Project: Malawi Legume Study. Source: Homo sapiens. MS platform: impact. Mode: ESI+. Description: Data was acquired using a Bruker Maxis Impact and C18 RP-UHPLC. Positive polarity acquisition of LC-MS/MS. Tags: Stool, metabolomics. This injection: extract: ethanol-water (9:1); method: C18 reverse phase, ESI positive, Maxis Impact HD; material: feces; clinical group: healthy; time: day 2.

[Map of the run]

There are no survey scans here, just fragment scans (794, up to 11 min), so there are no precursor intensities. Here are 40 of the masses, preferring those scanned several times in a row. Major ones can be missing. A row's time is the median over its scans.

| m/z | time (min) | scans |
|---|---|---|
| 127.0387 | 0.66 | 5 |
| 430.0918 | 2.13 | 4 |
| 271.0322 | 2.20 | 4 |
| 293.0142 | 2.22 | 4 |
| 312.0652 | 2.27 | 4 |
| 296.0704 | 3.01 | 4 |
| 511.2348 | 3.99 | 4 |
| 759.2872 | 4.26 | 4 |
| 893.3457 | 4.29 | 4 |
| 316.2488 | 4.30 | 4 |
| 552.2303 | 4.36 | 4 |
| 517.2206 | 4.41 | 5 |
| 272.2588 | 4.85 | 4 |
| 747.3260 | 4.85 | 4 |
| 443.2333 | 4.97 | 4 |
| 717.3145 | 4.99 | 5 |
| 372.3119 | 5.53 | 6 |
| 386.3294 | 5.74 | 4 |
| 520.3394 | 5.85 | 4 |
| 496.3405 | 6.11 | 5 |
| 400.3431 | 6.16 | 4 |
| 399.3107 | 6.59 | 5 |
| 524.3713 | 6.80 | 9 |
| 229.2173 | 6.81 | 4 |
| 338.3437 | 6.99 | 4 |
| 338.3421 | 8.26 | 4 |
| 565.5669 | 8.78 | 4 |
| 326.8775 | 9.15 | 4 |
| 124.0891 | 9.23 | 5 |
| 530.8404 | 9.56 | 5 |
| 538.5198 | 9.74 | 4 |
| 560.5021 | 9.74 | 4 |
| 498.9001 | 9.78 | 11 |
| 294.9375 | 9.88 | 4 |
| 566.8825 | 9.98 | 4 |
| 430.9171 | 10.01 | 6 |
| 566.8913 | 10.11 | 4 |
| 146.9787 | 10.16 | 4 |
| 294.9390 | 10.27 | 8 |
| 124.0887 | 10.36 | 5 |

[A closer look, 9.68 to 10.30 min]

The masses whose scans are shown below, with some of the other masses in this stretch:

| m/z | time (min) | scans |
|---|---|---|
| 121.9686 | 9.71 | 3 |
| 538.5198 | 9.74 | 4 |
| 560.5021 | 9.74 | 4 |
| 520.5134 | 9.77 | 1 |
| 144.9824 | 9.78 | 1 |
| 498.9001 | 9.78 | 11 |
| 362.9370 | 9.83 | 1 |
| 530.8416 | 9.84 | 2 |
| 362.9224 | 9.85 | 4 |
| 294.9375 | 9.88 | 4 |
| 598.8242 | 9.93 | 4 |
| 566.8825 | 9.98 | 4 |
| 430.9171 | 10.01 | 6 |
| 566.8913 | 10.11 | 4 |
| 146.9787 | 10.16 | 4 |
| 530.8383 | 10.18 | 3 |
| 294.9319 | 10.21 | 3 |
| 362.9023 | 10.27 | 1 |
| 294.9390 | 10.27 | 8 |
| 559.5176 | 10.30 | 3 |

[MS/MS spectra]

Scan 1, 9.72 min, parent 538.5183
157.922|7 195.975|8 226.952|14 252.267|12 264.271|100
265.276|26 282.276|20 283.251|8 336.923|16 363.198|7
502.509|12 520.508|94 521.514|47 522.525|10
Tentatively the lipid Cer 34:1;O2 (C34H67NO3, [M+H]+). Estimated probability 0.57.
Peak assignments:
252.267 C17H34N+
264.271 C18H34N+
520.508 C34H66NO2+ (loss of H2O)

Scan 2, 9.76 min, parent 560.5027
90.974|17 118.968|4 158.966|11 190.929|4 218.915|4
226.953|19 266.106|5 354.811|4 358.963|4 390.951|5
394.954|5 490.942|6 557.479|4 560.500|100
Elutes with scan 1, and the two masses fit one molecule, C34H67NO3, as [M+H]+ there and [M+Na]+ here. Going by this scan only: Ion formula probably C36H66NO3+. This scan alone may not settle the call.

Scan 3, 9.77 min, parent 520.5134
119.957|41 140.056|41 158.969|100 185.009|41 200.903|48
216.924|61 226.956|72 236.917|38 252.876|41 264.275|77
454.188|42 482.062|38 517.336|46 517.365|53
Ion formula probably C34H66NO2+. This scan alone may not settle the call. Much of the strong signal is not assigned to this ion.

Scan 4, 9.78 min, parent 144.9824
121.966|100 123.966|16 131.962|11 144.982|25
Likely inorganic or metal-containing ion. Estimated probability 0.80.

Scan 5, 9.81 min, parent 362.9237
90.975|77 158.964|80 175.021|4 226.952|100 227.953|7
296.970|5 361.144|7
Likely salt cluster ion. Estimated probability 0.80.

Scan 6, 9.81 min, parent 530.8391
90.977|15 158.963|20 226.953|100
Likely inorganic or metal-containing ion. Estimated probability 0.80.

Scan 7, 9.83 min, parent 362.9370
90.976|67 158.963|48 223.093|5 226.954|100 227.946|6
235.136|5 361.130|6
Likely inorganic or metal-containing ion. Estimated probability 0.80.

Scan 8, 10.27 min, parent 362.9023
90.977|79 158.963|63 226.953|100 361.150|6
Likely inorganic or metal-containing ion. Estimated probability 0.80.

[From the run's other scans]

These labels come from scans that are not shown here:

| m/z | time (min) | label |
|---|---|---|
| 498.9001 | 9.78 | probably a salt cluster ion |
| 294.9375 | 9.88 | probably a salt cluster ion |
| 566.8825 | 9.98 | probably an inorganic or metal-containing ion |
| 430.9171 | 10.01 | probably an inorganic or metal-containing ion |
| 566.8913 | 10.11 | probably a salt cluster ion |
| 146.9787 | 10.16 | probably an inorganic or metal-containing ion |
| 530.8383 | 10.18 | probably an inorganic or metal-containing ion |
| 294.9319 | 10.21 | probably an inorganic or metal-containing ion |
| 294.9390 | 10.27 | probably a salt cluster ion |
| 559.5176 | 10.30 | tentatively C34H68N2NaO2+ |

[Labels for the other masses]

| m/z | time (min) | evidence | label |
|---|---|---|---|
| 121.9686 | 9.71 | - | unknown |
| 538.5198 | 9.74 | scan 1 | tentatively Cer 34:1;O2, C34H67NO3 [M+H]+ |
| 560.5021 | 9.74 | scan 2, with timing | tentatively C36H66NO3+, though it may just be [M+Na]+ of the molecule that gives 538.5198 (tentatively Cer 34:1;O2) |
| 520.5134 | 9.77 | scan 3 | tentatively C34H66NO2+ (the spectrum may be mixed) |
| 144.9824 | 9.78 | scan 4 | probably an inorganic or metal-containing ion |
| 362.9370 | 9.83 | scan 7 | probably an inorganic or metal-containing ion |
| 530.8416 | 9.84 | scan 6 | probably an inorganic or metal-containing ion |
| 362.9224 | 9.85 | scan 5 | probably a salt cluster ion |
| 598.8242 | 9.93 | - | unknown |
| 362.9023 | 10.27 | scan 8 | probably an inorganic or metal-containing ion |